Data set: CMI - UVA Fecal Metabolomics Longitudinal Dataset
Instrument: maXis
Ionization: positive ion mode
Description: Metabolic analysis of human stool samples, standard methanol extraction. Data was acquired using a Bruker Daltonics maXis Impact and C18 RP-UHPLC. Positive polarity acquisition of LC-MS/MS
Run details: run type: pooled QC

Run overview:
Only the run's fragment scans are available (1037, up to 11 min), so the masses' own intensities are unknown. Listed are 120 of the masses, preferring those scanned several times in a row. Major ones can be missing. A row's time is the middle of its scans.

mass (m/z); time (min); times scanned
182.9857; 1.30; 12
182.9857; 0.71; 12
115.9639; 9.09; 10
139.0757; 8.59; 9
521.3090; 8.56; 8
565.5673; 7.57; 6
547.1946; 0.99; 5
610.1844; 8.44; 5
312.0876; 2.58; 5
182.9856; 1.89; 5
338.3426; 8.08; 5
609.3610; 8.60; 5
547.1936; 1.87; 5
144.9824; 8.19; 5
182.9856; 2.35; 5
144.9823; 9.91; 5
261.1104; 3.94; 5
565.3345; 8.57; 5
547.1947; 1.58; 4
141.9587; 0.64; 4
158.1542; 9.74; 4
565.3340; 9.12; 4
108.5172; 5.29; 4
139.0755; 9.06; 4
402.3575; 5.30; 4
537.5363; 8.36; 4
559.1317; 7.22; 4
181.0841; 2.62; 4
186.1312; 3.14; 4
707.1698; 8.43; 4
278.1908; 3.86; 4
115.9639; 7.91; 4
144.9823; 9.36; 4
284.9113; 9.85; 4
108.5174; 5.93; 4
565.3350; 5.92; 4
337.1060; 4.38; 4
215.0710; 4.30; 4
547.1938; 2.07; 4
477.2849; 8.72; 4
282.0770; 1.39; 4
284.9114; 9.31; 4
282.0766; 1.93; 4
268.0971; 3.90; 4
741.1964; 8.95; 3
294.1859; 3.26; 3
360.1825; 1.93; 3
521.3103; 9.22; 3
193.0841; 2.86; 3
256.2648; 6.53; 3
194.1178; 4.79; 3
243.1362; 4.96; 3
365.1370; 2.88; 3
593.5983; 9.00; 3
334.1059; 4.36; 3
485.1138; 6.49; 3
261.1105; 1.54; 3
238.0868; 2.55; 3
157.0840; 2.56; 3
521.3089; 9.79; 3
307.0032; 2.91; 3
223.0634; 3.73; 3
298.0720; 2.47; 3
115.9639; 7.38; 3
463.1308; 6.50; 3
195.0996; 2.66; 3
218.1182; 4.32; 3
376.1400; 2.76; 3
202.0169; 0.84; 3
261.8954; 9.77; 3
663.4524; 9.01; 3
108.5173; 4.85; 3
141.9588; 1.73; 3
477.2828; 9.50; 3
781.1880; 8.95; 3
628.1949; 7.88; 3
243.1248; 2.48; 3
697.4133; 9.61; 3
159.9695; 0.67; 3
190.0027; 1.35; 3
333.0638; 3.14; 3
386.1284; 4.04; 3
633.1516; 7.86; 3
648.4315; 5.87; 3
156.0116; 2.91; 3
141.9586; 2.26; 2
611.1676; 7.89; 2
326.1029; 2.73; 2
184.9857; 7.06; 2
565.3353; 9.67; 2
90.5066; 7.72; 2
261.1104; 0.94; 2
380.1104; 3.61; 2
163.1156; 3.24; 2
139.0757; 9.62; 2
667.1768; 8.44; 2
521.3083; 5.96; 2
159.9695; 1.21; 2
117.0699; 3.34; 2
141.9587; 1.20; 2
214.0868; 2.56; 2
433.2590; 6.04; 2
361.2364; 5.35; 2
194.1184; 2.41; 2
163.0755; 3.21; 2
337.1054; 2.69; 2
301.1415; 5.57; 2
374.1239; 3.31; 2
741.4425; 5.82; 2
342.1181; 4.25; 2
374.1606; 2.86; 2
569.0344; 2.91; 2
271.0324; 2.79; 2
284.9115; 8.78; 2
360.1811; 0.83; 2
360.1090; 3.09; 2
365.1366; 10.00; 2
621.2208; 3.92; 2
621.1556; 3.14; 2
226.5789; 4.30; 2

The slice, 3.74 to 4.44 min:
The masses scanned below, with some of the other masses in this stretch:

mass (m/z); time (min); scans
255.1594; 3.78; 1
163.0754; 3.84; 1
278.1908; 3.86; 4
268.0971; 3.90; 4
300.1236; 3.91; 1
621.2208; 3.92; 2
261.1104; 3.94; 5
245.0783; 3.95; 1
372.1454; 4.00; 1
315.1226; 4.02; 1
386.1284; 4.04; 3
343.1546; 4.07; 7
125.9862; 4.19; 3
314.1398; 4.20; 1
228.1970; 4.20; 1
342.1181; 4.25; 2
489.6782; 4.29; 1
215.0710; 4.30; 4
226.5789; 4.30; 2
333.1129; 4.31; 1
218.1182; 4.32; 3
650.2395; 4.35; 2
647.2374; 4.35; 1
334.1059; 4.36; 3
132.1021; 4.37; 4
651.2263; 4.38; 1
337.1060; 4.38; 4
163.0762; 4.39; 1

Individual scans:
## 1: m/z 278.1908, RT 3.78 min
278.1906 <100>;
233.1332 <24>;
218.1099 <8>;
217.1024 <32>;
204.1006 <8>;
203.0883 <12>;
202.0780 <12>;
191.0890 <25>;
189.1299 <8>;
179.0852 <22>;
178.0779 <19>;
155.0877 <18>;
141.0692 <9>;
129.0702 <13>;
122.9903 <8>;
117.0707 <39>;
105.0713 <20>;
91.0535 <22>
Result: The ion is C20H24N+.

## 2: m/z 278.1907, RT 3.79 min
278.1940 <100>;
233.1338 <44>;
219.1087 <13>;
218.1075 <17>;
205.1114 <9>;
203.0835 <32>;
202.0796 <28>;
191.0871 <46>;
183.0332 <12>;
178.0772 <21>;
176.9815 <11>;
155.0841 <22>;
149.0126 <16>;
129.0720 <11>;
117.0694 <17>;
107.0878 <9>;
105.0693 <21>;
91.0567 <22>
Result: Mass differences fit C2H7N to 233.1338. Fragments with one fitting formula: 117.0694 C9H9+, 105.0693 C8H9+.

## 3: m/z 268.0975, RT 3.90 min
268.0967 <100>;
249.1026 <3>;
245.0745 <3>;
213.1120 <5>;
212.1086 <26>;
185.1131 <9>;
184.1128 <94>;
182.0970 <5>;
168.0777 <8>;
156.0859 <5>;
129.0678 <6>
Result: Best ion formula, uncertain: C16H14NO3+. A better scan would help confirm this.
Ranked candidates for C16H15NO4 [M+H-H2O]+:
- Coumarin 343, O=C(O)c1cc2cc3c4c(c2oc1=O)CCCN4CCC3 0.22
- not listed 0.78
Peak assignments:
- 268.0967 C16H14NO3+ precursor
- 184.1128 C13H14N+ loss of C3O3
- 182.0970 C13H12N+ loss of C3H2O3

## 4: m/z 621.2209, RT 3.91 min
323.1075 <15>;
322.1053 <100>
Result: Best ion formula, uncertain: C34H34N2NaO8+.

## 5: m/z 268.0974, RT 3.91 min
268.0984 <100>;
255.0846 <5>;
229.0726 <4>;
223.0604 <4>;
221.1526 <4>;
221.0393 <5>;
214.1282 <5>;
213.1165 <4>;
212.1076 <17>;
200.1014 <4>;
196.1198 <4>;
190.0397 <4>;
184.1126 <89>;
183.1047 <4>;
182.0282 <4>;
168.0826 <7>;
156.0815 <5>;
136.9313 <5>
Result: Best ion formula, uncertain: C16H14NO3+.
Peak assignments:
- 268.0984 C16H14NO3+ precursor
- 212.1076 C14H14NO+ loss of C2O2
- 184.1126 C13H14N+ loss of C3O3
- 156.0815 C11H10N+

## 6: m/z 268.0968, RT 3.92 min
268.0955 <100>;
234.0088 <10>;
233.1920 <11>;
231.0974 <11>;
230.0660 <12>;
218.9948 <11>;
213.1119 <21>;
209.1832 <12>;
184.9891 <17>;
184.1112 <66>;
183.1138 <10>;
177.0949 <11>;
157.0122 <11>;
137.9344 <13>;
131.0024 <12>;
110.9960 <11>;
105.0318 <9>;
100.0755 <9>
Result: Best ion formula, uncertain: C16H14NO3+.

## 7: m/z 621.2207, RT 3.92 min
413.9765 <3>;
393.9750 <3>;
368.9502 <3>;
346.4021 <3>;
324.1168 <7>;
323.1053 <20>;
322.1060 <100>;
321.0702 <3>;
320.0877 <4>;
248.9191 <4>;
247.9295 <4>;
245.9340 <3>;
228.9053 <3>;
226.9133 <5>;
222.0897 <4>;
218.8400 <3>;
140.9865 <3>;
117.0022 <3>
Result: Best ion formula, uncertain: C34H34N2NaO8+. A better scan would help confirm this.

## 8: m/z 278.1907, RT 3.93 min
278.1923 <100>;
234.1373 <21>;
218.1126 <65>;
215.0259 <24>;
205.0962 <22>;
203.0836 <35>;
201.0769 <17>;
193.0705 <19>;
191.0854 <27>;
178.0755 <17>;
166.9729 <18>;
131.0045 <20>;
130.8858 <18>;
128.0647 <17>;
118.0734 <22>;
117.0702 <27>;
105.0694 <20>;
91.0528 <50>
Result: The ion is C20H24N+. Some main peaks are unassigned, so the spectrum may be mixed.

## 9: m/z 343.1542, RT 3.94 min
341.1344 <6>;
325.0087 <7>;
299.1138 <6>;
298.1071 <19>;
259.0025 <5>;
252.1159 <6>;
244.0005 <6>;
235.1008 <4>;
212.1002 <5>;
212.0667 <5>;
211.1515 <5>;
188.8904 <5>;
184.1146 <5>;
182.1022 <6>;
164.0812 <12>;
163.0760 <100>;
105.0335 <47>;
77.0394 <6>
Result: Likely Di(propylene glycol) dibenzoate, CC(COCC(C)OC(=O)c1ccccc1)OC(=O)c1ccccc1 or a close isomer (C20H22O5, [M+H]+).
Ranked candidates for C20H22O5 [M+H]+:
- Di(propylene glycol) dibenzoate, CC(COCC(C)OC(=O)c1ccccc1)OC(=O)c1ccccc1 0.43
- 2-(2-benzoyloxypropoxy)propyl benzoate, CC(COC(=O)c1ccccc1)OCC(C)OC(=O)c1ccccc1 0.09
- 3-(3-benzoyloxypropoxy)propyl benzoate, O=C(OCCCOCCCOC(=O)c1ccccc1)c1ccccc1 0.09
- not listed 0.39
Peak assignments:
- 163.0760 C10H11O2+
- 105.0335 C7H5O+
- 77.0394 C6H5+

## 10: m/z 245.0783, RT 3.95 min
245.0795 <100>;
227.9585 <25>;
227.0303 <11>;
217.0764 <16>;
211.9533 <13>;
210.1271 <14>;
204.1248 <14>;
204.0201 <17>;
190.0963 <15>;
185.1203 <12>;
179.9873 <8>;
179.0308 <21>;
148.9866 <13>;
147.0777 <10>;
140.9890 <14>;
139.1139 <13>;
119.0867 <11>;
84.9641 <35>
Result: Best ion formula, uncertain: C12H14NaO4+. A better scan would help confirm this. Some main peaks are unassigned, so the spectrum may be mixed.

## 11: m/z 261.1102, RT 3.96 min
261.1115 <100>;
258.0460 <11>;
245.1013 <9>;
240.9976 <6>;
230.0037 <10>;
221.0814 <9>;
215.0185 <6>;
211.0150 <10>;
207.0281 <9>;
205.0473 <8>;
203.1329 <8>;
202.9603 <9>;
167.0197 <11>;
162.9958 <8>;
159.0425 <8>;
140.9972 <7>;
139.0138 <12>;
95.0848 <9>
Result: Best ion formula, uncertain: C13H18NaO4+.

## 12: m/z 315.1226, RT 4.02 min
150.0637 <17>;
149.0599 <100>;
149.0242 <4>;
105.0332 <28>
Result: [M+H]+ of C18H18O5; a weak lead is Diethylene glycol dibenzoate, O=C(OCCOCCOC(=O)c1ccccc1)c1ccccc1 or something close to it. A better scan would help confirm this.
Ranked candidates for C18H18O5 [M+H]+:
- Diethylene glycol dibenzoate, O=C(OCCOCCOC(=O)c1ccccc1)c1ccccc1 0.38
- not listed 0.62
Peak assignments:
- 149.0599 C9H9O2+
- 105.0332 C7H5O+

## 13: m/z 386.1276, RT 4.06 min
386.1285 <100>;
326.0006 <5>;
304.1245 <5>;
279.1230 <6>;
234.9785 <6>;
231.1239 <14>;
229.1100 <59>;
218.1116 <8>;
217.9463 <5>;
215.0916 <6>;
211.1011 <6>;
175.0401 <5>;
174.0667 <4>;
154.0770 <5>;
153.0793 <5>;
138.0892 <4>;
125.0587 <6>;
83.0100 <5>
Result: C18H20N5O3S+; most likely C18H19N5O3S as [M+H]+. No structure assigned. A better scan would help confirm this.
Peak assignments:
- 386.1285 C18H20N5O3S+ precursor
- 279.1230 C16H15N4O+
- 231.1239 C12H15N4O+
- 229.1100 C14H15NO2+•
- 218.1116 C14H18S+•
- 215.0916 C11H11N4O+
- 211.1011 C9H15N4S+
- 175.0401 C10H7O3+
- 174.0667 C9H8N3O+

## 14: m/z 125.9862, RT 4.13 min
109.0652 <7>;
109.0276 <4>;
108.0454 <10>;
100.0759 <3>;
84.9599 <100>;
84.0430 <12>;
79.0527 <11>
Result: Probably not a sample metabolite as such: calcium adduct ion, CaC3H4NO2+.

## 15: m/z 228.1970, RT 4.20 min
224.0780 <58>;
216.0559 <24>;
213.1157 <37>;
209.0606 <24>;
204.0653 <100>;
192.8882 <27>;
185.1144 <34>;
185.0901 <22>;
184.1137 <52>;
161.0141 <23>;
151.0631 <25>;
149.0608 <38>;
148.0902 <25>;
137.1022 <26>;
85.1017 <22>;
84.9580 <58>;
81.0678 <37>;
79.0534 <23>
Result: Best ion formula, uncertain: C13H26NO2+. Some main peaks are unassigned, so the spectrum may be mixed.

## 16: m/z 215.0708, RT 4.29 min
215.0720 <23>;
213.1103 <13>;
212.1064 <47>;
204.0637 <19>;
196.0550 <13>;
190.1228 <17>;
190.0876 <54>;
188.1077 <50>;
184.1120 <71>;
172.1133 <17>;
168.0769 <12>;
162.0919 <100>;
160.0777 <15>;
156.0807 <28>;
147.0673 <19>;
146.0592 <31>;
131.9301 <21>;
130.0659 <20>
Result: Probably not a sample metabolite as such: calcium adduct ion, CaC8H14N3Na+.

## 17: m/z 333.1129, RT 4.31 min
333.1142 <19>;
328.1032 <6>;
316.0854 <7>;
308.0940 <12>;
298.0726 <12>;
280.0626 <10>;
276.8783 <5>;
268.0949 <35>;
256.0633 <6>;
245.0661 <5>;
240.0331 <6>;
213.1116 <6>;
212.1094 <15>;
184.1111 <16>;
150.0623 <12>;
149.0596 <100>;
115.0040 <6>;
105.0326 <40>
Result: Probably not a sample metabolite as such: calcium adduct ion, CaC15H21N2O4+.

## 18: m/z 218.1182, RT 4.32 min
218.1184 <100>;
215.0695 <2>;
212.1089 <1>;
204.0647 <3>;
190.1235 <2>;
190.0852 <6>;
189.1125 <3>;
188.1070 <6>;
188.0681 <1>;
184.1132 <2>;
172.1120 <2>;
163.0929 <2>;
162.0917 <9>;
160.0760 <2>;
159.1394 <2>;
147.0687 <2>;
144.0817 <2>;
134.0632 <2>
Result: C13H16NO2+; most likely C13H15NO2 as [M+H]+. No structure assigned.
Ranked candidates for C13H15NO2 [M+H]+:
- O=Cc1cc2c3c(c1O)CCCN3CCC2 0.49
- O=CC1CCN2CCCc3c(O)ccc1c32 0.05
- O=CC1(O)CCN2CCCc3cccc1c32 0.03
- not listed 0.43
Peak assignments:
- 190.1235 C12H16NO+ loss of CO
- 190.0852 C11H12NO2+ loss of C2H4
- 188.1070 C12H14NO+ loss of CH2O
- 172.1120 C12H14N+ loss of CH2O2
- 162.0917 C10H12NO+ loss of C3H4O
- 160.0760 C10H10NO+ loss of C3H6O
- 147.0687 C9H9NO+•
- 144.0817 C10H10N+ loss of C3H6O2

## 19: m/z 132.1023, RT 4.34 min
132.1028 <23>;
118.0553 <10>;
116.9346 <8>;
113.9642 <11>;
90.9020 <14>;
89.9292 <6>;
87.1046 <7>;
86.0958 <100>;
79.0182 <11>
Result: C6H14NO2+; most likely C6H13NO2 as [M+H]+. No structure assigned.
Ranked candidates for C6H13NO2 [M+H]+:
- Leucine, CC(C)CC(N)C(=O)O 0.47
- Isoleucine, CCC(C)C(N)C(=O)O 0.06
- not listed 0.47
Peak assignments:
- 132.1028 C6H14NO2+ precursor
- 86.0958 C5H12N+ loss of CH2O2

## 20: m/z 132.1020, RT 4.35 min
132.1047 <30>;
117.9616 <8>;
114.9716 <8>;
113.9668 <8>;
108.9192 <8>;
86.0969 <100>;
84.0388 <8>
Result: C6H14NO2+; most likely C6H13NO2 as [M+H]+. No structure assigned.
Ranked candidates for C6H13NO2 [M+H]+:
- Isoleucine, CCC(C)C(N)C(=O)O 0.14
- Leucine, CC(C)CC(N)C(=O)O 0.05
- not listed 0.81
Peak assignments:
- 86.0969 C5H12N+ loss of CH2O2

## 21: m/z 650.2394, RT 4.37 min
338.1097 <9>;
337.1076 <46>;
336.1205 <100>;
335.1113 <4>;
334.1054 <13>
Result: Tentative formulas, best first: C24H41N3NaO16+ 0.22.

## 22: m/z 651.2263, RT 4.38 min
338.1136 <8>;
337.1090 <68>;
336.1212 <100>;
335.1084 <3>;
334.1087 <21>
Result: Tentative formulas, best first: C31H39O15+ 0.25; C29H40NaO15+ 0.19.

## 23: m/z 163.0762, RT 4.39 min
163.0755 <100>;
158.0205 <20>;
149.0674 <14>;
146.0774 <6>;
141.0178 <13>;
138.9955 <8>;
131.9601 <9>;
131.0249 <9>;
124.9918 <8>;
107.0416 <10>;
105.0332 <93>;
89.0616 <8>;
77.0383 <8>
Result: Best ion formula, uncertain: C10H11O2+.
Ranked candidates for C10H10O2 [M+H]+:
- Benzoylacetone, CC(=O)CC(=O)c1ccccc1 0.29
- 1-(7-methoxycyclohepta-1,3,4,6-tetraen-1-yl)ethanone, COC1=CC=C=CC=C1C(C)=O 0.06
- Allyl benzoate, C=CCOC(=O)c1ccccc1 0.04
- not listed 0.61
Peak assignments:
- 163.0755 C10H11O2+ precursor
- 105.0332 C7H5O+ loss of C3H6O
- 77.0383 C6H5+ loss of C4H6O2

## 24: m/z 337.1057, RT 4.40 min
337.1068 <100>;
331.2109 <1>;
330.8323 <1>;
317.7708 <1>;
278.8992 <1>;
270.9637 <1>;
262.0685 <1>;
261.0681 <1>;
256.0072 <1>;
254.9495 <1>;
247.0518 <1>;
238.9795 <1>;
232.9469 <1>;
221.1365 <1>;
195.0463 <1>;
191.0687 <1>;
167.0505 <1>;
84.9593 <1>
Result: Best ion formula, uncertain: C18H18NaO5+. Another ion of the same compound would help confirm this.

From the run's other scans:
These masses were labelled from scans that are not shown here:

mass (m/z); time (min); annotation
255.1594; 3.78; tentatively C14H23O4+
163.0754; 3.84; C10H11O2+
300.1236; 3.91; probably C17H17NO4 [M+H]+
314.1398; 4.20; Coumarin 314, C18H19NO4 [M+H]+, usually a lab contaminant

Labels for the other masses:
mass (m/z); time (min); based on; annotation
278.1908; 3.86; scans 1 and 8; probably C20H24N+
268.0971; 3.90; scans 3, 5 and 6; tentatively C16H14NO3+
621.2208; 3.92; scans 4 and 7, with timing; probably [2M+Na]+ of the molecule that gives 300.1236 (C17H17NO4)
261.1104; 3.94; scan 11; tentatively C13H18NaO4+
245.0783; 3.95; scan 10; tentatively C12H14NaO4+ (the spectrum may be mixed)
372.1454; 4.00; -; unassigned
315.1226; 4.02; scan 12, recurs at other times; tentatively Diethylene glycol dibenzoate or an isomer, C18H18O5 [M+H]+, usually a lab contaminant (perhaps background, or a peak's tail)
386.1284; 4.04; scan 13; probably C18H19N5O3S [M+H]+
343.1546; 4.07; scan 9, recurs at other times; likely Di(propylene glycol) dibenzoate or an isomer, C20H22O5 [M+H]+, usually a lab contaminant (perhaps background, or a peak's tail)
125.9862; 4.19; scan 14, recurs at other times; probably a calcium adduct ion (perhaps background, or a peak's tail)
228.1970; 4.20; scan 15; tentatively C13H26NO2+ (the spectrum may be mixed)
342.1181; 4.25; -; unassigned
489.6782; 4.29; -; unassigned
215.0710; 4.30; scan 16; probably a calcium adduct ion
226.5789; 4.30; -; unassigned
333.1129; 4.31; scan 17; probably a calcium adduct ion
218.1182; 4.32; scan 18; probably C13H15NO2 [M+H]+
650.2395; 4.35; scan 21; unassigned
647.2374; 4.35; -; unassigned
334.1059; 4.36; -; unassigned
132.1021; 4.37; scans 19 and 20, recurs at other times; probably C6H13NO2 [M+H]+ (perhaps background, or a peak's tail)
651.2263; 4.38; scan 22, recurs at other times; unassigned (perhaps background, or a peak's tail)
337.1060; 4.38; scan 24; tentatively C18H18NaO5+
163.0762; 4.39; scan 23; tentatively C10H11O2+

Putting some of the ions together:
- At 3.91 min, 2 masses probably come from one molecule, C17H17NO4: 300.1236 [M+H]+ and 621.2208 [2M+Na]+.